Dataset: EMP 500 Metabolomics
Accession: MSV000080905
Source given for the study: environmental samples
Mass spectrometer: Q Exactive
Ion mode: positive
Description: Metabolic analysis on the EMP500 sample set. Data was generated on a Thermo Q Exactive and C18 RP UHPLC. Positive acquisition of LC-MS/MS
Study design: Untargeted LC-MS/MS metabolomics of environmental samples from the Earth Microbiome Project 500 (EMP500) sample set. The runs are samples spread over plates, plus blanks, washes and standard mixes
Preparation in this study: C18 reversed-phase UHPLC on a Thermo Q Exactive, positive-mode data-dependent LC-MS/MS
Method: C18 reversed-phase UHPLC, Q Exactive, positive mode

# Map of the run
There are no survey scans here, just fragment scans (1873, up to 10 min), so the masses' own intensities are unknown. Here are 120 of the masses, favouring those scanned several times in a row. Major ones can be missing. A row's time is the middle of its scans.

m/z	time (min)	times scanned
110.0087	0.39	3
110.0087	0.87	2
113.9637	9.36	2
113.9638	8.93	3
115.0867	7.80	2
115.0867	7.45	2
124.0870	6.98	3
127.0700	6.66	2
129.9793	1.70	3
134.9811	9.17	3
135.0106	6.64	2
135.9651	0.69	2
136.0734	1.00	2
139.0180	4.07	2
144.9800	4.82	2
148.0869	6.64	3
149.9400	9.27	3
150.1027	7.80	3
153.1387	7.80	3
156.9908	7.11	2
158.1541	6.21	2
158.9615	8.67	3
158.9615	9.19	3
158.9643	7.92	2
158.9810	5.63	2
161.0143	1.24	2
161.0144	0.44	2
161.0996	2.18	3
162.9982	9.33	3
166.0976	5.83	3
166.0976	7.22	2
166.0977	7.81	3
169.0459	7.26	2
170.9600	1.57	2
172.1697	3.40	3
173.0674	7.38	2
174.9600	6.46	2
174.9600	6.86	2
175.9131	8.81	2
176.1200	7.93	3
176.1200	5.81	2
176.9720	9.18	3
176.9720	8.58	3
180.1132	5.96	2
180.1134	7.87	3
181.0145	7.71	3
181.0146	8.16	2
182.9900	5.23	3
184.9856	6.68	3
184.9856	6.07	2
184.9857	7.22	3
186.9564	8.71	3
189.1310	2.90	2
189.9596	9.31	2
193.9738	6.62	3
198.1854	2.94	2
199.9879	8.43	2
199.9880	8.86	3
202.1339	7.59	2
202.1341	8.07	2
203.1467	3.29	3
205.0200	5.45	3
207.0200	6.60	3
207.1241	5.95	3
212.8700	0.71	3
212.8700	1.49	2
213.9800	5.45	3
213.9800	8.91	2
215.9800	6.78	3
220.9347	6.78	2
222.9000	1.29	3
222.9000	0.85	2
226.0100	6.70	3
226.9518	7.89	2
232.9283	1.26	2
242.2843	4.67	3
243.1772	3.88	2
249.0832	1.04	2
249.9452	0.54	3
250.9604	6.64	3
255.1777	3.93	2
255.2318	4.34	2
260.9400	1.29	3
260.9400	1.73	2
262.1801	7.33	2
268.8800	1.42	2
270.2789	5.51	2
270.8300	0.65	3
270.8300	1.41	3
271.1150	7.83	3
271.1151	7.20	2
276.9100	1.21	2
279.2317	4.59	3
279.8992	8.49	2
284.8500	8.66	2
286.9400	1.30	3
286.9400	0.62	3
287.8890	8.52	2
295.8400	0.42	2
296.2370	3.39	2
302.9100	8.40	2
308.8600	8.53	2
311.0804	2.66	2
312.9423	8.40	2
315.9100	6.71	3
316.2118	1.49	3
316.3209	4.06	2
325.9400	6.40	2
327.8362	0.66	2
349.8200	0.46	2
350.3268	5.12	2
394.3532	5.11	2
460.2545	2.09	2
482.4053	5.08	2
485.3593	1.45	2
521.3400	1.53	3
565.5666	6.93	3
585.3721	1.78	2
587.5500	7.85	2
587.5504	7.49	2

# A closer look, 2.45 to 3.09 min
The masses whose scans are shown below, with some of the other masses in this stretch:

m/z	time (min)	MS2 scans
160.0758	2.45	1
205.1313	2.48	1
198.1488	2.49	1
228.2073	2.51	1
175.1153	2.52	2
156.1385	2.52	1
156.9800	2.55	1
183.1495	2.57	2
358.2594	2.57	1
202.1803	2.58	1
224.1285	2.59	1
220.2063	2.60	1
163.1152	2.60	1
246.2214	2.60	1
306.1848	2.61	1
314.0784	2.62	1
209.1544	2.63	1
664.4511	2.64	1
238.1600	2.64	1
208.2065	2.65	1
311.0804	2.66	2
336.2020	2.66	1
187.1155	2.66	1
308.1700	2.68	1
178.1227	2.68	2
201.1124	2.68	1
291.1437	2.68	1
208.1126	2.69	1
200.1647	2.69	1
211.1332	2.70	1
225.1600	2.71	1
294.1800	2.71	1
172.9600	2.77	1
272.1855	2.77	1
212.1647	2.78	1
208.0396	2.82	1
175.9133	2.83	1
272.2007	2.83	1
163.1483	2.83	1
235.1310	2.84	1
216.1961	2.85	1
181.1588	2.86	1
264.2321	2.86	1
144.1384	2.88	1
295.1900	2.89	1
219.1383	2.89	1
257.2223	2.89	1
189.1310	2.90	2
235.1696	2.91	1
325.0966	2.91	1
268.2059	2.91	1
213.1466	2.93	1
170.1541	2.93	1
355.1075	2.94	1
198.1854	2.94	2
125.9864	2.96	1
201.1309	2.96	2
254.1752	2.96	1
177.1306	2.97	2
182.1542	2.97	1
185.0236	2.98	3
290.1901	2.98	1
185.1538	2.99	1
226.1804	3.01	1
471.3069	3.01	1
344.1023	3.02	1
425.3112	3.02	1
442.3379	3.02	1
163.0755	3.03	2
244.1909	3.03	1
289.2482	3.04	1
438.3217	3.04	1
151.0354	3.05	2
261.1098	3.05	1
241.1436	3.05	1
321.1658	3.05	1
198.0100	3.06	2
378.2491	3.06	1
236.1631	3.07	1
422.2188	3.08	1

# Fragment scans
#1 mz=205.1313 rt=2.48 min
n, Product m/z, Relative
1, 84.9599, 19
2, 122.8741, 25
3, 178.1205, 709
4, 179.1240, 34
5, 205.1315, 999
Ion formula C10H18N2NaO+; adduct and structure open.
Peak assignments: 178.1205 C9H17NNaO+ (HCN lost) | 205.1315 precursor

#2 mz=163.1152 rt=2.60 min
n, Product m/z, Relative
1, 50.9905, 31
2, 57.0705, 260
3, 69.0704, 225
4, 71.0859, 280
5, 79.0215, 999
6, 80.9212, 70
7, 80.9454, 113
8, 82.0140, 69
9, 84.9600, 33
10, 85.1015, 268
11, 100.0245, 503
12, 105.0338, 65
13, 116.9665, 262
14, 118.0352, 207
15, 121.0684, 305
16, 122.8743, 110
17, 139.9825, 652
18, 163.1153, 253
C8H19OS+; most likely C8H18OS as [M+H]+. No structure assigned.
Peak assignments: 57.0705 C4H9+ | 69.0704 C5H9+ | 71.0859 C5H11+ (C3H8OS lost) | 79.0215 C2H7OS+ (C6H12 lost) | 85.1015 C6H13+ (C2H6OS lost) | 121.0684 C5H13OS+ (C3H6 lost) | 163.1153 precursor

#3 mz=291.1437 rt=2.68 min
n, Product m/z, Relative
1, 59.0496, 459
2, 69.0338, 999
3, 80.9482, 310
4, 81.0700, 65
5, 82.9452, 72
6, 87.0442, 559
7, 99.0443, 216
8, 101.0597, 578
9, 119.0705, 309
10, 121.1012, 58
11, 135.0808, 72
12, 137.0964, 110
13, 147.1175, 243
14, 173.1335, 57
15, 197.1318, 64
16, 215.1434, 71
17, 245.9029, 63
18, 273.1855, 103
C13H23O7+; most likely C13H22O7 as [M+H]+. No structure assigned. Likely class: Carboxylic acids and derivatives.
Peak assignments: 59.0496 C3H7O+ | 69.0338 C4H5O+ | 81.0700 C6H9+ | 87.0442 C4H7O2+ | 99.0443 C5H7O2+ | 101.0597 C5H9O2+ | 119.0705 C5H11O3+ | 121.1012 C9H13+ | 135.0808 C9H11O+ | 137.0964 C9H13O+ | 147.1175 C11H15+
Ranked candidates for C13H22O7 [M+H]+: COC(=O)CC(C)OC(=O)CC(C)OC(=O)CC(C)O, p=0.53 | 3-[3-(4-hydroxybutanoyloxy)pentanoyloxy]butanoic acid, CCC(CC(=O)OC(C)CC(=O)O)OC(=O)CCCO, p=0.04 | something else, p=0.43

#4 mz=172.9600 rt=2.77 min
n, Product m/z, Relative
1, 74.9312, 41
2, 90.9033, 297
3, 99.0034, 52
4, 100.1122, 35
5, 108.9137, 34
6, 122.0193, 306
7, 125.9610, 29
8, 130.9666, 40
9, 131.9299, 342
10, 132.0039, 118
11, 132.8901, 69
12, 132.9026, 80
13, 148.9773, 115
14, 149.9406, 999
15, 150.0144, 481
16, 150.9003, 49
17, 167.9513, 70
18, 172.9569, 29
Likely inorganic or metal-containing ion.

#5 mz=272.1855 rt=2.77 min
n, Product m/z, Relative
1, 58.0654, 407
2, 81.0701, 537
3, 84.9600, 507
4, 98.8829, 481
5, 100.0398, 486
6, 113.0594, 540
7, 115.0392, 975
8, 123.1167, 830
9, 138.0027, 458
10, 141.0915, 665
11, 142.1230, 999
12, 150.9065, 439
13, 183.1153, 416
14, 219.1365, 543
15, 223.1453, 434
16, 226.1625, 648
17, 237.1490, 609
Ion formula C14H26NO4+; adduct and structure open. This scan alone may not settle the call.
Peak assignments: 58.0654 C3H8N+ | 81.0701 C6H9+ | 100.0398 C4H6NO2+ | 113.0594 C6H9O2+ | 115.0392 C5H7O3+ | 123.1167 C9H15+ | 141.0915 C8H13O2+ | 142.1230 C8H16NO+ | 237.1490 C14H21O3+ (H2O + NH3 lost)

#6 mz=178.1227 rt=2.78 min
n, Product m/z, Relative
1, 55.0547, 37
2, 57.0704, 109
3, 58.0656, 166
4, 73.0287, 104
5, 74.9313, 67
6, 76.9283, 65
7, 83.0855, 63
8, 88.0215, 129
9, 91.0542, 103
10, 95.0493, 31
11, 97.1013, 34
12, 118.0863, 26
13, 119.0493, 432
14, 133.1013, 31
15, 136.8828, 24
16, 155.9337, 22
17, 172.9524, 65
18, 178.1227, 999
C11H16NO+; most likely C11H15NO as [M+H]+. No structure assigned.
Peak assignments: 55.0547 C4H7+ | 57.0704 C4H9+ | 58.0656 C3H8N+ | 83.0855 C6H11+ (C5H5NO lost) | 91.0542 C7H7+ (C4H9NO lost) | 95.0493 C6H7O+ (C5H9N lost) | 97.1013 C7H13+ (C4H3NO lost) | 119.0493 C8H7O+ (C3H9N lost) | 133.1013 C10H13+ (CH3NO lost) | 178.1227 precursor

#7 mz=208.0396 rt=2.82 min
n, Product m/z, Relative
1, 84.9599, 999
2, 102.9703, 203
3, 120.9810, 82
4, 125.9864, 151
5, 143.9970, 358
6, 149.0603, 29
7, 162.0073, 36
Reads as calcium adduct ion (CaC7H10N3O2+).

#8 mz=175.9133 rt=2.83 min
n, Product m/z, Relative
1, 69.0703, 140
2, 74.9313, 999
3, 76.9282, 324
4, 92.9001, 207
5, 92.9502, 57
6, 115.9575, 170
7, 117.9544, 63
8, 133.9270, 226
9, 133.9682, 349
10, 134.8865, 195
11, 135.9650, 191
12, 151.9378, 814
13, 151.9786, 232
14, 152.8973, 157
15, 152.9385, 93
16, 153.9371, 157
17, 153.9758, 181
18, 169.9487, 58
Likely inorganic or metal-containing ion.

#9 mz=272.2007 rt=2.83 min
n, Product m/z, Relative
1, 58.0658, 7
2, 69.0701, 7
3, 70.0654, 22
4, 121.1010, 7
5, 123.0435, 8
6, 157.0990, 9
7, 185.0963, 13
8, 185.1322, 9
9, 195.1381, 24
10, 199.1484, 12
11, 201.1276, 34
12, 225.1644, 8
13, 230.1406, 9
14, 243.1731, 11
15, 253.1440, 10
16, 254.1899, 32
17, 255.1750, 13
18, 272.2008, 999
C18H26NO+; most likely C18H25NO as [M+H]+. No structure assigned.
Peak assignments: 58.0658 C3H8N+ | 69.0701 C5H9+ | 70.0654 C4H8N+ | 121.1010 C9H13+ | 185.0963 C13H13O+ (C5H13N lost) | 185.1322 C14H17+ (C4H9NO lost) | 199.1484 C15H19+ (C3H7NO lost) | 201.1276 C14H17O+ (C4H9N lost) | 225.1644 C17H21+ (CH5NO lost) | 254.1899 C18H24N+ (H2O lost) | 255.1750 C18H23O+ (NH3 lost) | 272.2008 precursor

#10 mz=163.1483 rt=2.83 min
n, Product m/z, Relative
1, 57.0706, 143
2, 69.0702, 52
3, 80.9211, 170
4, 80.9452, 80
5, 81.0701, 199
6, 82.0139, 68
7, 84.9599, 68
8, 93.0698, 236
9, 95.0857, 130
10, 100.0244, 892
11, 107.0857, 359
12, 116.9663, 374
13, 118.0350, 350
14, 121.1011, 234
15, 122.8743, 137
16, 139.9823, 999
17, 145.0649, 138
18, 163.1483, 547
Ion formula C12H19+; adduct and structure open. This scan alone may not settle the call. Some main peaks are unassigned, so the spectrum may be mixed.

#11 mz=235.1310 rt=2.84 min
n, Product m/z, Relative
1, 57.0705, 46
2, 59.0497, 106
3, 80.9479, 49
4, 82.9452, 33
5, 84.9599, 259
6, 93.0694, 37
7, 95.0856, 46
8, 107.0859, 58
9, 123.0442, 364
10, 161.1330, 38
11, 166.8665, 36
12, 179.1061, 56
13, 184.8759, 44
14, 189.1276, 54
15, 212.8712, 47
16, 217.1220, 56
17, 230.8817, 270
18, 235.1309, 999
Tentative composition C12H20NaO3+. This spectrum alone may not be enough to confirm it.

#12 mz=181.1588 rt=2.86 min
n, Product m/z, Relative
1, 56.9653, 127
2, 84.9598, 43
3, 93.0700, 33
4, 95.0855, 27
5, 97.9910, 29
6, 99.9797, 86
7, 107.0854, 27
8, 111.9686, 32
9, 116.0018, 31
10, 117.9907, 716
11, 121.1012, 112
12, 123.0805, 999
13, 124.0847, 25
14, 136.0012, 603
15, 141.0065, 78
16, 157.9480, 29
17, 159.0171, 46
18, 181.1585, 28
C12H21O+; most likely C12H20O as [M+H]+. No structure assigned. Some main peaks are unassigned, so the spectrum may be mixed.

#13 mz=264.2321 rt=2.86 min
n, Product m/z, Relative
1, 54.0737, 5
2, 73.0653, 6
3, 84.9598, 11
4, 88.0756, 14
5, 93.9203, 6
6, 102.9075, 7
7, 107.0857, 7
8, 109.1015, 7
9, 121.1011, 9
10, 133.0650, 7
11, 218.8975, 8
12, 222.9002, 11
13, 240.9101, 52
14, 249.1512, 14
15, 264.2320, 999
Low-mass fragments fit 121.1011 C9H13+, 109.1015 C8H13+, 107.0857 C8H11+, 88.0756 C4H10NO+, 73.0653 C4H9O+. No formula scored well. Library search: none.

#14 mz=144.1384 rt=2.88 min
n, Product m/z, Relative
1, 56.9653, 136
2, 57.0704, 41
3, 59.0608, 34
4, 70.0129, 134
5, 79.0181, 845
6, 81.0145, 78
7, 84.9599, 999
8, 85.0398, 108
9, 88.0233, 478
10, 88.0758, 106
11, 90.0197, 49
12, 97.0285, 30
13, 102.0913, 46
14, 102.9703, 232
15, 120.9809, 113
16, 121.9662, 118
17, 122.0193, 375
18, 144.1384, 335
C8H18NO+; most likely C8H17NO as [M+H]+. No structure assigned. Some main peaks are unassigned, so the spectrum may be mixed.

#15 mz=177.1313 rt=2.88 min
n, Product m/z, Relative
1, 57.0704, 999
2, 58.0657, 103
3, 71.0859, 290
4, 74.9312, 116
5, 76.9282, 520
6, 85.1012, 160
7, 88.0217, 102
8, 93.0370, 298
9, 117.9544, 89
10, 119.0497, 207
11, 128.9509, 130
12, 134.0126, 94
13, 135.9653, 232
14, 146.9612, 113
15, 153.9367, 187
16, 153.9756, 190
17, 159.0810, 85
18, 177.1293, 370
C9H21OS+; most likely C9H20OS as [M+H]+. No structure assigned.

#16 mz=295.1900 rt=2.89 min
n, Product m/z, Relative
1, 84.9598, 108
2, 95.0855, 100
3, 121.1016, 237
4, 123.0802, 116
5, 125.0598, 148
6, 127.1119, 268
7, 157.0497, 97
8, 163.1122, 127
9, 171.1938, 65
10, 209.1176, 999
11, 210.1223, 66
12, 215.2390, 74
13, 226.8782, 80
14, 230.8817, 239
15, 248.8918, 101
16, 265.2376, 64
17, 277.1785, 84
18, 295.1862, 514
Candidate ion formulas, none certain: C17H27O4+, score 0.81. Top candidate: [M+H]+ of C17H26O4. Assuming C17H27O4+: assigned product ions: 209.1176 C12H17O3+, 163.1122 C11H15O+, 157.0497 C7H9O4+, 127.1119 C8H15O+, 125.0598 C7H9O2+, 123.0802 C8H11O+, 121.1016 C9H13+, 95.0855 C7H11+. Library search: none.

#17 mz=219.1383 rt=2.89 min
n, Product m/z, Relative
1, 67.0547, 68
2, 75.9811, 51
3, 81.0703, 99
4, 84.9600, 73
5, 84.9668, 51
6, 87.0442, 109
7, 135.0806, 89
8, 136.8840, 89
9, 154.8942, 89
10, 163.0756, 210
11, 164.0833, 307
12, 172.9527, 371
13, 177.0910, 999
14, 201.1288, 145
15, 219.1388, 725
Tentative composition C14H19O2+.
Peak assignments: 67.0547 C5H7+ | 81.0703 C6H9+ | 87.0442 C4H7O2+ | 135.0806 C9H11O+ (C5H8O lost) | 163.0756 C10H11O2+ (C4H8 lost) | 164.0833 C10H12O2+• | 177.0910 C11H13O2+ (C3H6 lost) | 201.1288 C14H17O+ (H2O lost) | 219.1388 precursor
Ranked candidates for C14H18O2 [M+H]+: 2,2,7,7-tetramethyl-3,6-dihydrofuro[3,2-g][1]benzofuran, CC1(C)Cc2ccc3c(c2O1)OC(C)(C)C3, p=0.21 | 2,2-dimethyl-7-(2-methylprop-2-enoxy)-3H-1-benzofuran, C=C(C)COc1cccc2c1OC(C)(C)C2, p=0.07 | something else, p=0.72

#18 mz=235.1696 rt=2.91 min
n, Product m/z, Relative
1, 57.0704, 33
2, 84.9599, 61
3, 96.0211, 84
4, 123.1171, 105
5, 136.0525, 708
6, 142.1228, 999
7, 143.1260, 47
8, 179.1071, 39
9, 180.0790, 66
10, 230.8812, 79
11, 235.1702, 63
Tentative composition C15H23O2+. Some main peaks are unassigned, so the spectrum may be mixed.

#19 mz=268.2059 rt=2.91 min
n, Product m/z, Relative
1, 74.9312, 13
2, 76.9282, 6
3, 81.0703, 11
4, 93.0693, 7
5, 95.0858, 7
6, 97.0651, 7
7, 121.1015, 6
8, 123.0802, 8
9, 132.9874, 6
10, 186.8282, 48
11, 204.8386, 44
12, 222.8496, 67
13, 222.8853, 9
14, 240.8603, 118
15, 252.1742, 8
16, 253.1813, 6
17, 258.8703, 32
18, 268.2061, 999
Low-mass fragments fit 121.1015 C9H13+, 95.0858 C7H11+, 93.0693 C7H9+, 81.0703 C6H9+. No formula scored well. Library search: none.

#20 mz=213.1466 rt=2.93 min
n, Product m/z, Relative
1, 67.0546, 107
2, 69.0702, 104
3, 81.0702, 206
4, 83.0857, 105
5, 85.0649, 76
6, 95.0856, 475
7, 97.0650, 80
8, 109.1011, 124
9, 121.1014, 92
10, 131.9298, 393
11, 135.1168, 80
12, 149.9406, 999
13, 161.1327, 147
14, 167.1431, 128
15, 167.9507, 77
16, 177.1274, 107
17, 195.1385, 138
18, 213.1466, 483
Low-mass fragments fit 135.1168 C10H15+, 109.1011 C8H13+, 95.0856 C7H11+. No formula scored well. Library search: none.

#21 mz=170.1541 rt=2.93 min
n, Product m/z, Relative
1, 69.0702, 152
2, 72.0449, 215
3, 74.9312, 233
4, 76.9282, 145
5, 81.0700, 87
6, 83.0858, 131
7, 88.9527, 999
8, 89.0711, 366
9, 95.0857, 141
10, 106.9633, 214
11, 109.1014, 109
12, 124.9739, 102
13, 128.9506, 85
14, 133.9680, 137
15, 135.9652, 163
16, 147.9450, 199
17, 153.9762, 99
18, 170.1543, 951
C10H20NO+; most likely C10H19NO as [M+H]+. No structure assigned. Some main peaks are unassigned, so the spectrum may be mixed.

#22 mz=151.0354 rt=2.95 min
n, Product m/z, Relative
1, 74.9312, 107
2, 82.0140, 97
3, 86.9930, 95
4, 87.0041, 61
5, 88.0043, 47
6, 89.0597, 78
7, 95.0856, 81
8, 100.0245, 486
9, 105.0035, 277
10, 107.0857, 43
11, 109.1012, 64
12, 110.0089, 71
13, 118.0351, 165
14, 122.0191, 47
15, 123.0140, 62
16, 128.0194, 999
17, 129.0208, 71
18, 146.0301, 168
Reads as magnesium adduct ion (MgC5H7N2O2+).

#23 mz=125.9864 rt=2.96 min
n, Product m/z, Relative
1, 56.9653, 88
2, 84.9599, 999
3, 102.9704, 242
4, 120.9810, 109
Reads as calcium adduct ion (CaC3H4NO2+).

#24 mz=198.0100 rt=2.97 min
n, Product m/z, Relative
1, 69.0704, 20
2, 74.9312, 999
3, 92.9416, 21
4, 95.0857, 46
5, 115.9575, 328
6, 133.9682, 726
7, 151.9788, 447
Likely inorganic or metal-containing ion.

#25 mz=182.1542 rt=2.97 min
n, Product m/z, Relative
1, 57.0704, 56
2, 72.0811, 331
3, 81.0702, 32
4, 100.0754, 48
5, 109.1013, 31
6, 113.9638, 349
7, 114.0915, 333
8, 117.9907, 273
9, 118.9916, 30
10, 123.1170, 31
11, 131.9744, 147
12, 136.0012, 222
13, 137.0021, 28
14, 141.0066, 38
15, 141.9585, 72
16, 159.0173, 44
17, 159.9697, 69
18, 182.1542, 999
Ion formula C11H20NO+; adduct and structure open. Another ion of the same compound would help confirm this.

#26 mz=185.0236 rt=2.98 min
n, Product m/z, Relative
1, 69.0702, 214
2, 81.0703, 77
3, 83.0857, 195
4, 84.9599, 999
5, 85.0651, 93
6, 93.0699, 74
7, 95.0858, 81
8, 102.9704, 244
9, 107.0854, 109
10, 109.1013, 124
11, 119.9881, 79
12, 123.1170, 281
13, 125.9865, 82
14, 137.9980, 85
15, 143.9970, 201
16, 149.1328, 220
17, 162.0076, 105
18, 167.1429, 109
Reads as calcium adduct ion (CaC5H9N2O3+). This scan alone may not settle the call.

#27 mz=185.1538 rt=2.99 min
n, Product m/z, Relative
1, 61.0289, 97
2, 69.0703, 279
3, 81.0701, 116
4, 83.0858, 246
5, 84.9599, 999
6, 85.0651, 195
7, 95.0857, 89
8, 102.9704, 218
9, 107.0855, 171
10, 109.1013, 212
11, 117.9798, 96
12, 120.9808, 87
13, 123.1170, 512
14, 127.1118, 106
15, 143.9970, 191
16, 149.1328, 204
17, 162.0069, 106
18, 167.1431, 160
C11H21O2+; most likely C11H20O2 as [M+H]+. No structure assigned.
Peak assignments: 61.0289 C2H5O2+ | 69.0703 C5H9+ | 81.0701 C6H9+ | 83.0858 C6H11+ | 85.0651 C5H9O+ | 95.0857 C7H11+ (C4H10O2 lost) | 107.0855 C8H11+ | 109.1013 C8H13+ (C3H8O2 lost) | 123.1170 C9H15+ (C2H6O2 lost) | 127.1118 C8H15O+ (C3H6O lost) | 149.1328 C11H17+ (2 H2O lost) | 167.1431 C11H19O+ (H2O lost)
Ranked candidates for C11H20O2 [M+H]+: delta-Undecalactone, CCCCCCC1CCCC(=O)O1, p=0.06 | 1-(2-hydroxy-2,6,6-trimethylcyclohexyl)ethanone, CC(=O)C1C(C)(C)CCCC1(C)O, p=0.05 | something else, p=0.89

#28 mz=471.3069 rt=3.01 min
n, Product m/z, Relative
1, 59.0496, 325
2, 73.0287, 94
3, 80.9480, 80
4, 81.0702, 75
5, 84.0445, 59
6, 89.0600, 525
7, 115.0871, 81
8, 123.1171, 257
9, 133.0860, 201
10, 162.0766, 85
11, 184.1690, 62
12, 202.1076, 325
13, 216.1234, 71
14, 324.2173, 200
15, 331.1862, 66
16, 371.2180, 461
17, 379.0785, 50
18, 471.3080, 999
Tentative composition C24H43N2O7+.
Peak assignments: 59.0496 C3H7O+ | 73.0287 C3H5O2+ | 81.0702 C6H9+ | 84.0445 C4H6NO+ | 115.0871 C5H11N2O+ | 123.1171 C9H15+ | 162.0766 C6H12NO4+ | 184.1690 C11H22NO+ | 202.1076 C9H16NO4+ | 216.1234 C10H18NO4+ | 324.2173 C18H30NO4+ | 331.1862 C15H27N2O6+ | 371.2180 C18H31N2O6+ | 471.3080 precursor

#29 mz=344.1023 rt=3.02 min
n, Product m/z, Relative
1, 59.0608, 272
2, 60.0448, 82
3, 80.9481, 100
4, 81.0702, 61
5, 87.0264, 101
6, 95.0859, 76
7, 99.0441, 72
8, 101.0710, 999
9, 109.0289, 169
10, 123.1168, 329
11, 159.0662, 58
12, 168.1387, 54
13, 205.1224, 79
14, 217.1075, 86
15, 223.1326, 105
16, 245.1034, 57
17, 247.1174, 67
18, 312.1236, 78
Low-mass fragments fit 168.1387 C10H18NO+, 123.1168 C9H15+, 109.0289 C6H5O2+, 101.0710 C4H9N2O+, 95.0859 C7H11+, 81.0702 C6H9+, 60.0448 C2H6NO+, 59.0608 C2H7N2+. Candidate ion formulas, none certain: C12H18N5O5S+, score 0.22. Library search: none.

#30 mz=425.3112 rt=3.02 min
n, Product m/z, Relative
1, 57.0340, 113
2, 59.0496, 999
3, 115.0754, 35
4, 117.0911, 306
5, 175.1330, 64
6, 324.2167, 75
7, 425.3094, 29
Putatively PPG (7) (C21H44O8, [M+H]+): CC(O)COC(C)COC(C)COC(C)COC(C)COC(C)COC(C)CO. (Organic oxygen compounds > Organooxygen compounds).
Peak assignments: 57.0340 C3H5O+ | 59.0496 C3H7O+ | 115.0754 C6H11O2+ | 117.0911 C6H13O2+ | 175.1330 C9H19O3+ | 425.3094 precursor

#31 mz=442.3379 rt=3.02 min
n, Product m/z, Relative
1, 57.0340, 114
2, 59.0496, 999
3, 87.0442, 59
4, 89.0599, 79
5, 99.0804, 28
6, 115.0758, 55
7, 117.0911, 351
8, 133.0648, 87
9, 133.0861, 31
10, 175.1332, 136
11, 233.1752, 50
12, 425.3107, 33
Comes out with scan 30, and together they fit one molecule, C21H44O8, as [M+H]+ there and [M+NH4]+ here. [M+NH4]+ of C21H44O8, probably PPG (7), CC(O)COC(C)COC(C)COC(C)COC(C)COC(C)COC(C)CO. Likely class: Organooxygen compounds.
Peak assignments: 57.0340 C3H5O+ | 59.0496 C3H7O+ | 87.0442 C4H7O2+ | 89.0599 C4H9O2+ from *COC(C)CO | 115.0758 C6H11O2+ | 117.0911 C6H13O2+ | 133.0648 C9H9O+ | 175.1332 C9H19O3+ | 233.1752 C12H25O4+
Ranked candidates for C21H44O8 [M+NH4]+: PPG (7), CC(O)COC(C)COC(C)COC(C)COC(C)COC(C)COC(C)CO, p=0.84 | CC(O)COCC(C)OCC(C)OCC(C)OCC(C)OCC(C)OCC(C)O, p=0.03 | something else, p=0.13

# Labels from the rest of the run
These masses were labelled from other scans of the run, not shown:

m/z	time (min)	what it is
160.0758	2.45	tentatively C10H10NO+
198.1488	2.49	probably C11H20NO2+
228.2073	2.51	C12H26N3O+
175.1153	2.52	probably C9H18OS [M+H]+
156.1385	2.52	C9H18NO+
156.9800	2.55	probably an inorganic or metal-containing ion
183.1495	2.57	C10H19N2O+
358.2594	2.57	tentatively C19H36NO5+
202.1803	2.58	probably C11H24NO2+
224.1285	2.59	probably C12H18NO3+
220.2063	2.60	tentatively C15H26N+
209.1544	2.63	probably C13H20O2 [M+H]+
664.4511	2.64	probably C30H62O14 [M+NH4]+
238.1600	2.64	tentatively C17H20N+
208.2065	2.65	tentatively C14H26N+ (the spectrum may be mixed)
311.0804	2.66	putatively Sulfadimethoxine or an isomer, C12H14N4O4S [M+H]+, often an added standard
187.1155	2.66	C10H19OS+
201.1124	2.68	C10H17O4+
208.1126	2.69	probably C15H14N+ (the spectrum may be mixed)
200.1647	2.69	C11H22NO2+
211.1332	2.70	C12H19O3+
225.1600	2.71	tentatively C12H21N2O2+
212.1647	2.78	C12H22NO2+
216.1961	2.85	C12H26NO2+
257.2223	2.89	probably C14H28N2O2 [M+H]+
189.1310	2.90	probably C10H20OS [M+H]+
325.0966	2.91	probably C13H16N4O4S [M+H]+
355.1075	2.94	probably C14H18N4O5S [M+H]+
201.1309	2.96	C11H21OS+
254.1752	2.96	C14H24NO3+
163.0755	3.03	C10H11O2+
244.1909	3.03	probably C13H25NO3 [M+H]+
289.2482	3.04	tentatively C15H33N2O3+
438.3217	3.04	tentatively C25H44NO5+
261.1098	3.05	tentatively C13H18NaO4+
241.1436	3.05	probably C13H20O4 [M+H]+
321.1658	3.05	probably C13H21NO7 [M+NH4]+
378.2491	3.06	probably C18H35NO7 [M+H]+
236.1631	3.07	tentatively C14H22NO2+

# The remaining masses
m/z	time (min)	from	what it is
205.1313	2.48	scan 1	C10H18N2NaO+
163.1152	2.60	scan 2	probably C8H18OS [M+H]+
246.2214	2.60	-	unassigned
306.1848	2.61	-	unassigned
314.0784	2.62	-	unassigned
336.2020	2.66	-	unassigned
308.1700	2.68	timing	probably [M+NH4]+ of the molecule that gives 291.1437 (C13H22O7)
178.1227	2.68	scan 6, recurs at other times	probably C11H15NO [M+H]+ (perhaps background, or a peak's tail)
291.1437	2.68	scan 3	probably C13H22O7 [M+H]+
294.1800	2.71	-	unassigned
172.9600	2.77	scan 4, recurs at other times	probably an inorganic or metal-containing ion (perhaps background, or a peak's tail)
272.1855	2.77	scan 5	probably C14H26NO4+
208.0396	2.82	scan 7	probably a calcium adduct ion
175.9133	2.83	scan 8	probably an inorganic or metal-containing ion
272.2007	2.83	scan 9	probably C18H25NO [M+H]+
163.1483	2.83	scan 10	probably C12H19+ (the spectrum may be mixed)
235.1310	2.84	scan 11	tentatively C12H20NaO3+
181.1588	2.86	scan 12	probably C12H20O [M+H]+ (the spectrum may be mixed)
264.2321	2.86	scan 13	unassigned
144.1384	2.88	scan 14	probably C8H17NO [M+H]+ (the spectrum may be mixed)
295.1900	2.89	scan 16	unassigned
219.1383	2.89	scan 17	tentatively C14H19O2+
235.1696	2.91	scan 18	tentatively C15H23O2+ (the spectrum may be mixed)
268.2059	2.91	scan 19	unassigned
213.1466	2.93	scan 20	unassigned
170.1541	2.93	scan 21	probably C10H19NO [M+H]+ (the spectrum may be mixed)
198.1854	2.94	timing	probably [M+NH4]+ of the molecule that gives 181.1588 (C12H20O)
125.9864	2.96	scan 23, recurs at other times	probably a calcium adduct ion (perhaps background, or a peak's tail)
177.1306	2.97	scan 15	probably C9H20OS [M+H]+
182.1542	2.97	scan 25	probably C11H20NO+
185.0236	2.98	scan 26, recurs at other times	probably a calcium adduct ion (perhaps background, or a peak's tail)
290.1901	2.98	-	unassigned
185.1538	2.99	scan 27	probably C11H20O2 [M+H]+
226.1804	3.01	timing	probably [M+H-H2O]+ of the molecule that gives 244.1909 (C13H25NO3)
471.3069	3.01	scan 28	tentatively C24H43N2O7+
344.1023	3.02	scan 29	unassigned
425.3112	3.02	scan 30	putatively PPG (7), C21H44O8 [M+H]+, usually a lab contaminant
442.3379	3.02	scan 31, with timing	probably [M+NH4]+ of the molecule that gives 425.3112 (putatively PPG (7)), usually a lab contaminant
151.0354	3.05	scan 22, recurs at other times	probably a magnesium adduct ion (perhaps background, or a peak's tail)
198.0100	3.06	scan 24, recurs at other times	probably an inorganic or metal-containing ion (perhaps background, or a peak's tail)
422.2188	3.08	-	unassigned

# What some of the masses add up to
- At 2.68 min, 2 masses probably come from one molecule, C13H22O7: 291.1437 [M+H]+ and 308.1700 [M+NH4]+.
- At 2.86 min, 2 masses probably come from one molecule, C12H20O: 181.1588 [M+H]+ and 198.1854 [M+NH4]+.
- At 3.02 min, 2 masses probably come from one molecule, putatively PPG (7) (C21H44O8), usually a lab contaminant: 425.3112 [M+H]+ and 442.3379 [M+NH4]+.
- At 3.03 min, 2 masses probably come from one molecule, C13H25NO3: 244.1909 [M+H]+ and 226.1804 [M+H-H2O]+.